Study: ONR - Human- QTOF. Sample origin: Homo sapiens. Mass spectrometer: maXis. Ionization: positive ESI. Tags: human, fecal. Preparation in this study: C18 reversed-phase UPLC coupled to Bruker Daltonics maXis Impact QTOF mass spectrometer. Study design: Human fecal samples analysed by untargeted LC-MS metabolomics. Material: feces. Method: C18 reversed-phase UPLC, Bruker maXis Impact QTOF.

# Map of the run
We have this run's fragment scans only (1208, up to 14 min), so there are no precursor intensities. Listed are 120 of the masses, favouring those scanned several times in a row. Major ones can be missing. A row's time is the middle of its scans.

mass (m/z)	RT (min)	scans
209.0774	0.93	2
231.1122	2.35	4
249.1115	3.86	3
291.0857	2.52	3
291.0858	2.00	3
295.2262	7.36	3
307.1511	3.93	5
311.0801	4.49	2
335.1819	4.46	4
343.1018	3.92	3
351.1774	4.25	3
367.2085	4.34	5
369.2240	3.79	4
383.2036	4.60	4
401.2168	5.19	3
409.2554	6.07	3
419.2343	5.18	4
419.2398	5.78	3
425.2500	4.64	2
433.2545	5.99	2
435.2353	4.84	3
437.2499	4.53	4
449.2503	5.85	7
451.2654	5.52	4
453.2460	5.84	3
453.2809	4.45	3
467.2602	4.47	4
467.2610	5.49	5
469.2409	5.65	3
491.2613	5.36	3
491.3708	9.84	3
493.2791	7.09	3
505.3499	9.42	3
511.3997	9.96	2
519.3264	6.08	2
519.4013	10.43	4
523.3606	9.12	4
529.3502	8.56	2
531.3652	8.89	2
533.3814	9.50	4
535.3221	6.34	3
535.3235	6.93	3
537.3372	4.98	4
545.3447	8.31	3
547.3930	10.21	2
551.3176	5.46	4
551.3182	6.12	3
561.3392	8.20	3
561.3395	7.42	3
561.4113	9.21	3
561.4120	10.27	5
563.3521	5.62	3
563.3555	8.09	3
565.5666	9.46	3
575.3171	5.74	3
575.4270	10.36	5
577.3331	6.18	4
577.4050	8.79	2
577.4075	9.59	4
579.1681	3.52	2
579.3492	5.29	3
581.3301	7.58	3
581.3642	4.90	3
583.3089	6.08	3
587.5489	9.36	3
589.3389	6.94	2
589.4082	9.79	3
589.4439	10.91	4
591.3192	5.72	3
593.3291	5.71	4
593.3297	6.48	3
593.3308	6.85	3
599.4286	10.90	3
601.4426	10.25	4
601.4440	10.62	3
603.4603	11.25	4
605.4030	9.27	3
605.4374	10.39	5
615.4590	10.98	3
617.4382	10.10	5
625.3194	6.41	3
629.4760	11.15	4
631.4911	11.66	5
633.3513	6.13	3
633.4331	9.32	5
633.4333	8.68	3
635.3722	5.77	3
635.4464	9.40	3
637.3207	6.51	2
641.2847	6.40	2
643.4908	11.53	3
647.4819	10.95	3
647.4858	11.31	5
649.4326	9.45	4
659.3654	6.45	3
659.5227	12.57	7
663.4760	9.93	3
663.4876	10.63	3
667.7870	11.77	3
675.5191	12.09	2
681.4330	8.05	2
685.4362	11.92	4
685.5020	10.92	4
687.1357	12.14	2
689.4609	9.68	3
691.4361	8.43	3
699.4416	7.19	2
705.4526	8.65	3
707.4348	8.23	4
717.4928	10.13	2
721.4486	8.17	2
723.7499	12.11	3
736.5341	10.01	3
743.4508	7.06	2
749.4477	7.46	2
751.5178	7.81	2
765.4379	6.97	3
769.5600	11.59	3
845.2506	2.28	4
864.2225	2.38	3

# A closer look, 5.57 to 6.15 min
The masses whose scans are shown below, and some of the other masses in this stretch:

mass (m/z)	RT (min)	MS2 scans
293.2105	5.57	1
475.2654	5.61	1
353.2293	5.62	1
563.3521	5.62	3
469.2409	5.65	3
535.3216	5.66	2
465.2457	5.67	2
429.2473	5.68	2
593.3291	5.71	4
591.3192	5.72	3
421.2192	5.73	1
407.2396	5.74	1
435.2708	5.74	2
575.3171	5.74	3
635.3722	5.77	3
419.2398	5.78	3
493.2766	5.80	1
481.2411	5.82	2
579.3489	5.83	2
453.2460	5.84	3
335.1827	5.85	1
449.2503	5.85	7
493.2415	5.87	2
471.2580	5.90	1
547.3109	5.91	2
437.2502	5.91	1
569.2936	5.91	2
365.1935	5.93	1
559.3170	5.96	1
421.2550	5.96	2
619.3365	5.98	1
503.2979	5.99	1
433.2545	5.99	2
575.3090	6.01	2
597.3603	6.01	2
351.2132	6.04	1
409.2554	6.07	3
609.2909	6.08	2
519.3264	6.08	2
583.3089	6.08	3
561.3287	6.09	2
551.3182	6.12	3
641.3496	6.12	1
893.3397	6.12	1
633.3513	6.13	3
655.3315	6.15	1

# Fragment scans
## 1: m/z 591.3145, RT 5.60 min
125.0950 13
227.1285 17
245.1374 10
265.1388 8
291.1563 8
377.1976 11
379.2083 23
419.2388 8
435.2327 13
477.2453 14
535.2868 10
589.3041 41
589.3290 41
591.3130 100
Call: No confident formula. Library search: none.

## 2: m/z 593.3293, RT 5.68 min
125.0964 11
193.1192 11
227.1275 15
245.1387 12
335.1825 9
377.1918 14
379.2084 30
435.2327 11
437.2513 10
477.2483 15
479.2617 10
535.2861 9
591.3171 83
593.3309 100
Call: Ion formula probably C30H50NaO10+. A better scan would help confirm this. (p = 0.71).
Peak assignments:
  593.3309 = C30H50NaO10+ (precursor)
  535.2861 = C27H44NaO9+ (loss of C3H6O)
  435.2327 = C22H36NaO7+
  379.2084 = C19H32NaO6+
  377.1918 = C19H30NaO6+
  335.1825 = C17H28NaO5+
  227.1275 = C12H19O4+
  193.1192 = C10H18NaO2+
  125.0964 = C8H13O+

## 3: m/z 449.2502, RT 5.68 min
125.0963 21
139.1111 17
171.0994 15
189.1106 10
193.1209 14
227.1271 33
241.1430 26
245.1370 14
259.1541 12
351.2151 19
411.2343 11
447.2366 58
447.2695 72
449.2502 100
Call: Small ions: 139.1111 C9H15O+, 125.0963 C8H13O+. No confident formula. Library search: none.

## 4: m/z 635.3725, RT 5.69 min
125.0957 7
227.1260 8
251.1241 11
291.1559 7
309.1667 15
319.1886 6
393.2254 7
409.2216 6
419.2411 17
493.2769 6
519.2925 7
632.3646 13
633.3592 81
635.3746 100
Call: Small ions: 125.0957 C8H13O+. No confident formula. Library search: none.

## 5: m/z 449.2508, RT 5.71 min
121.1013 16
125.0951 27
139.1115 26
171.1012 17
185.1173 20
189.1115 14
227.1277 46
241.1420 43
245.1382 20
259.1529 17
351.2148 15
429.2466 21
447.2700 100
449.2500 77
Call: Small ions: 171.1012 C9H15O3+, 139.1115 C9H15O+, 121.1013 C9H13+. No confident formula. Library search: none.

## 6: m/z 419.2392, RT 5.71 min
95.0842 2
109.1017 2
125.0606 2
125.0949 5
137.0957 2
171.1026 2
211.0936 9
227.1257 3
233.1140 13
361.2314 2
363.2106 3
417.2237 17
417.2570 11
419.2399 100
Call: Ion formula probably C22H36NaO6+. May be an in-source fragment.

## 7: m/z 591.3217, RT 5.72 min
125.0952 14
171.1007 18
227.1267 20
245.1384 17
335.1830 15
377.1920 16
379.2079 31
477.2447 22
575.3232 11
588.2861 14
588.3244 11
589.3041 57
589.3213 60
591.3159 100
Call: No confident formula. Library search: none.

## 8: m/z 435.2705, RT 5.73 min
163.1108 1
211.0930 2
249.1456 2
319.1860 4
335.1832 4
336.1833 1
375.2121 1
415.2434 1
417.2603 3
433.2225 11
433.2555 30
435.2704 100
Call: Ion formula probably C23H40NaO6+. A better scan would help confirm this.

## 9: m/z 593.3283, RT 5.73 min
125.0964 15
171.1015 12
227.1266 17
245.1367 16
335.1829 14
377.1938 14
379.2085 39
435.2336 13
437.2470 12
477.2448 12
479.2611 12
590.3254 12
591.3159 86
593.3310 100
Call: Ion formula probably C30H50NaO10+. A better scan would help confirm this. (p = 0.71).
Peak assignments:
  593.3310 = C30H50NaO10+ (precursor)
  477.2448 = C24H38NaO8+
  435.2336 = C22H36NaO7+
  379.2085 = C19H32NaO6+
  245.1367 = C12H21O5+
  227.1266 = C12H19O4+
  171.1015 = C9H15O3+
  125.0964 = C8H13O+

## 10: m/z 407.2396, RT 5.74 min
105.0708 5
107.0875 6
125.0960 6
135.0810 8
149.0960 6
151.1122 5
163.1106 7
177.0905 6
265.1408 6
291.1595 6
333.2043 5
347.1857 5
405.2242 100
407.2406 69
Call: Ion formula probably C21H36NaO6+.

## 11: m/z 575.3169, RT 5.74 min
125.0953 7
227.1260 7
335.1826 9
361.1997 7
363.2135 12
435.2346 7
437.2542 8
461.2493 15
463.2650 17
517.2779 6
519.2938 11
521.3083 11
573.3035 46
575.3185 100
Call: Ion formula probably C30H48NaO9+. A better scan would help confirm this. (p = 0.76).
Peak assignments:
  575.3185 = C30H48NaO9+ (precursor)
  519.2938 = C29H43O8+
  463.2650 = C24H40NaO7+
  461.2493 = C24H38NaO7+
  363.2135 = C19H32NaO5+
  361.1997 = C21H29O5+
  335.1826 = C17H28NaO5+
  125.0953 = C8H13O+

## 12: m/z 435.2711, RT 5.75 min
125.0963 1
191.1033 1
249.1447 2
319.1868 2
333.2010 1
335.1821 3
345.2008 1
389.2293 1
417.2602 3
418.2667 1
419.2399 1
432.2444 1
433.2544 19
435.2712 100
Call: Ion formula probably C23H40NaO6+.

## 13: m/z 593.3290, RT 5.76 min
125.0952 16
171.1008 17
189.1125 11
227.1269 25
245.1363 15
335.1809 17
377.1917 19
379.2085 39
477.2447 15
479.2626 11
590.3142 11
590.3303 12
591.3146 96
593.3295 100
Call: No confident formula. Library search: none.

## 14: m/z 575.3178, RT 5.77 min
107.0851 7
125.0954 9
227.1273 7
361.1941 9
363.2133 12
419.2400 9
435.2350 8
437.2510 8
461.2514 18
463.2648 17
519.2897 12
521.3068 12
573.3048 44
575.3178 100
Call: Ion formula probably C30H48NaO9+. A better scan would help confirm this. (p = 0.76).
Peak assignments:
  575.3178 = C30H48NaO9+ (precursor)
  521.3068 = C27H46NaO8+ (loss of C3H2O)
  519.2897 = C27H44NaO8+ (loss of C3H4O)
  463.2648 = C24H40NaO7+
  363.2133 = C19H32NaO5+
  227.1273 = C12H19O4+
  125.0954 = C8H13O+
  107.0851 = C8H11+

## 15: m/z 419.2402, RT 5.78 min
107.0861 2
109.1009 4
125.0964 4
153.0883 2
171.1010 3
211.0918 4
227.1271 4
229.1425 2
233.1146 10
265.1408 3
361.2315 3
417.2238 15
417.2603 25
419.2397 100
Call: Ion formula probably C24H35O6+. A better scan would help confirm this.

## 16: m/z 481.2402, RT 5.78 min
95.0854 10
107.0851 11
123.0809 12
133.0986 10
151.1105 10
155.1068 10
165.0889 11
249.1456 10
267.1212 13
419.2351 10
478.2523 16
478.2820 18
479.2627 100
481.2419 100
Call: Small ions: 155.1068 C9H15O2+, 107.0851 C8H11+, 95.0854 C7H11+. No confident formula. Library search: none.

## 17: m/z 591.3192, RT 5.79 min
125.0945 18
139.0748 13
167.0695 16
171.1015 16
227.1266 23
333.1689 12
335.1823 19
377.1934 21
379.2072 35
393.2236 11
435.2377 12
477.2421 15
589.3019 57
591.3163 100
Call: Small ions: 171.1015 C9H15O3+. No confident formula. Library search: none.

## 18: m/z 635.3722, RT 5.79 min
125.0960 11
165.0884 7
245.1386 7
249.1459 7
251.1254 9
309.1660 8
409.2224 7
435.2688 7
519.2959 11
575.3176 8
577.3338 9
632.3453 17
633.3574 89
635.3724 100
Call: Small ions: 125.0960 C8H13O+. No confident formula. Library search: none.

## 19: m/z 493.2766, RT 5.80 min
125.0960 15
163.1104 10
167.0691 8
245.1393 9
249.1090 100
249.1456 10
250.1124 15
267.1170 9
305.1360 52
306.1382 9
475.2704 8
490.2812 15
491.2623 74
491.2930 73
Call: Ion formula probably C25H42NaO8+.

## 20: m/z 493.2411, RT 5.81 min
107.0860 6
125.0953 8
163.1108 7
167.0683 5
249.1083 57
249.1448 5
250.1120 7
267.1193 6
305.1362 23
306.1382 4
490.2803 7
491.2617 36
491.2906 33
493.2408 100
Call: Ion C24H38NaO9+, likely [M+Na]+ of C24H38O9; structure open. A better scan would help confirm this. (p = 0.76).
Peak assignments:
  493.2408 = C24H38NaO9+ (precursor)
  267.1193 = C12H20NaO5+
  249.1448 = C13H22NaO3+
  249.1083 = C12H18NaO4+
  167.0683 = C7H12NaO3+
  163.1108 = C11H15O+
  125.0953 = C8H13O+
  107.0860 = C8H11+

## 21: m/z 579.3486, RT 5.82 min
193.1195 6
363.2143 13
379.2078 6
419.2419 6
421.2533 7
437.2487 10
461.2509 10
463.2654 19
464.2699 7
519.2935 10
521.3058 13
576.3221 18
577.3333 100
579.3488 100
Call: No confident formula. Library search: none.

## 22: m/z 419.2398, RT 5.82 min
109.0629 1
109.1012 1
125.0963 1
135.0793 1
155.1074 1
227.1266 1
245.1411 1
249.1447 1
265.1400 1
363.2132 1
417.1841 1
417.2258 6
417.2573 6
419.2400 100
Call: Ion formula probably C24H35O6+. A better scan would help confirm this.

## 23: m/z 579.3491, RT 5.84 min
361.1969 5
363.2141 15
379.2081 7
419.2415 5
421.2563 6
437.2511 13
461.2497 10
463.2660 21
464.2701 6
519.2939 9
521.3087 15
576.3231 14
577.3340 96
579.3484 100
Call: No confident formula. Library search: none.

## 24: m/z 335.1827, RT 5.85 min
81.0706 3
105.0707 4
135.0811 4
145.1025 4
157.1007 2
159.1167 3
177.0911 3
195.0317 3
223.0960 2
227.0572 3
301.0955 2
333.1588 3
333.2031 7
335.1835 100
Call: Ion formula probably C17H28NaO5+. A better scan would help confirm this.

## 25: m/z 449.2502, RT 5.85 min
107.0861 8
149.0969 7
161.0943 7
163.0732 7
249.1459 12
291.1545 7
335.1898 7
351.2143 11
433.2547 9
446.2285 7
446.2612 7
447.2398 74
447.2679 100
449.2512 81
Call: Ion formula probably C23H38NaO7+.

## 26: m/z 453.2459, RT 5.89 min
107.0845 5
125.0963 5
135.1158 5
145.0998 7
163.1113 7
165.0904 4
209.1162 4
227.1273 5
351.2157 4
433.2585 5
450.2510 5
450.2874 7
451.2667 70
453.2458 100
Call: Ion formula probably C24H37O8+. This ion alone may not settle the call.

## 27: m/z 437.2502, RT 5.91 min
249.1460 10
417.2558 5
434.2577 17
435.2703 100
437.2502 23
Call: Ion formula probably C22H38NaO7+. This spectrum alone may not be enough to confirm it. Some main peaks are unassigned, so the spectrum may be mixed.

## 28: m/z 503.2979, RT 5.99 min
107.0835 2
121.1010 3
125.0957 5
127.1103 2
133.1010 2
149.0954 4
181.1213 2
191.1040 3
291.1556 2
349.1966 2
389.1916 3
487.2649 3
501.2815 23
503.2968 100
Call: Ion formula probably C22H48O10P+. This spectrum alone may not be enough to confirm it.

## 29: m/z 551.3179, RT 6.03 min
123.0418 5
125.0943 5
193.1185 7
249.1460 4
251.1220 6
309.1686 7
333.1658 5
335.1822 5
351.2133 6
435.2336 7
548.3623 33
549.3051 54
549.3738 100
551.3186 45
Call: Ion formula probably C28H48NaO9+.

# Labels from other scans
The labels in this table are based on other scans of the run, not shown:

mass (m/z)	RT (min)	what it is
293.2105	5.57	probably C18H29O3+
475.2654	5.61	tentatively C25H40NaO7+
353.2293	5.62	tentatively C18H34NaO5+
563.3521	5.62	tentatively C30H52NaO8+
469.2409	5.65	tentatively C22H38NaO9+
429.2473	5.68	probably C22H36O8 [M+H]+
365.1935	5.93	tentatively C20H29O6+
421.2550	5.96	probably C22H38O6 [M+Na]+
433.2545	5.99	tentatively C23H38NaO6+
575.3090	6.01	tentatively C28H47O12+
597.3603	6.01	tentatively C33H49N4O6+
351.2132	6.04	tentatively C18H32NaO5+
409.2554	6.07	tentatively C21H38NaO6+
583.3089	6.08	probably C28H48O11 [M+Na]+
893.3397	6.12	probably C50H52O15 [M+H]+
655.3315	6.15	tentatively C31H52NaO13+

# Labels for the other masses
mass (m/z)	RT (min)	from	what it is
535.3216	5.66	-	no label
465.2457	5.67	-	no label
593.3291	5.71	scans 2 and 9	tentatively C30H50NaO10+
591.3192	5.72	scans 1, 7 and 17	no label
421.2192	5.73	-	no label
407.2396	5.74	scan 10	tentatively C21H36NaO6+
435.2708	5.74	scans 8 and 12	tentatively C23H40NaO6+
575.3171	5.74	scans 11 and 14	tentatively C30H48NaO9+
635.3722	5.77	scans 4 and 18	no label
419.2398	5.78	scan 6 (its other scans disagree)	tentatively C22H36NaO6+
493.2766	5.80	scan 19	tentatively C25H42NaO8+
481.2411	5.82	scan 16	no label
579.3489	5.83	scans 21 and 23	no label
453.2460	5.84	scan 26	tentatively C24H37O8+
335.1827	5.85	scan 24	tentatively C17H28NaO5+
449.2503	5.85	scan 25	tentatively C23H38NaO7+
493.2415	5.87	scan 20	probably C24H38O9 [M+Na]+
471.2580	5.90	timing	probably [M+H]+ of the molecule that gives 493.2415 (C24H38O9)
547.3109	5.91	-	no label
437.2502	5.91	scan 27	tentatively C22H38NaO7+ (the spectrum may be mixed)
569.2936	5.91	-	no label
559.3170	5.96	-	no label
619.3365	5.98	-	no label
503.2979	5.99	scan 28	tentatively C22H48O10P+
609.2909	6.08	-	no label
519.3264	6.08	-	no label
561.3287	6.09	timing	probably [M+H]+ of the molecule that gives 583.3089 (C28H48O11)
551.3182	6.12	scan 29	tentatively C28H48NaO9+
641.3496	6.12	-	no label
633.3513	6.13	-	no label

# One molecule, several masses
- At 5.87 min, 2 masses probably come from one molecule, C24H38O9: 493.2415 [M+Na]+ and 471.2580 [M+H]+.
- At 6.08 min, 2 masses probably come from one molecule, C28H48O11: 583.3089 [M+Na]+ and 561.3287 [M+H]+.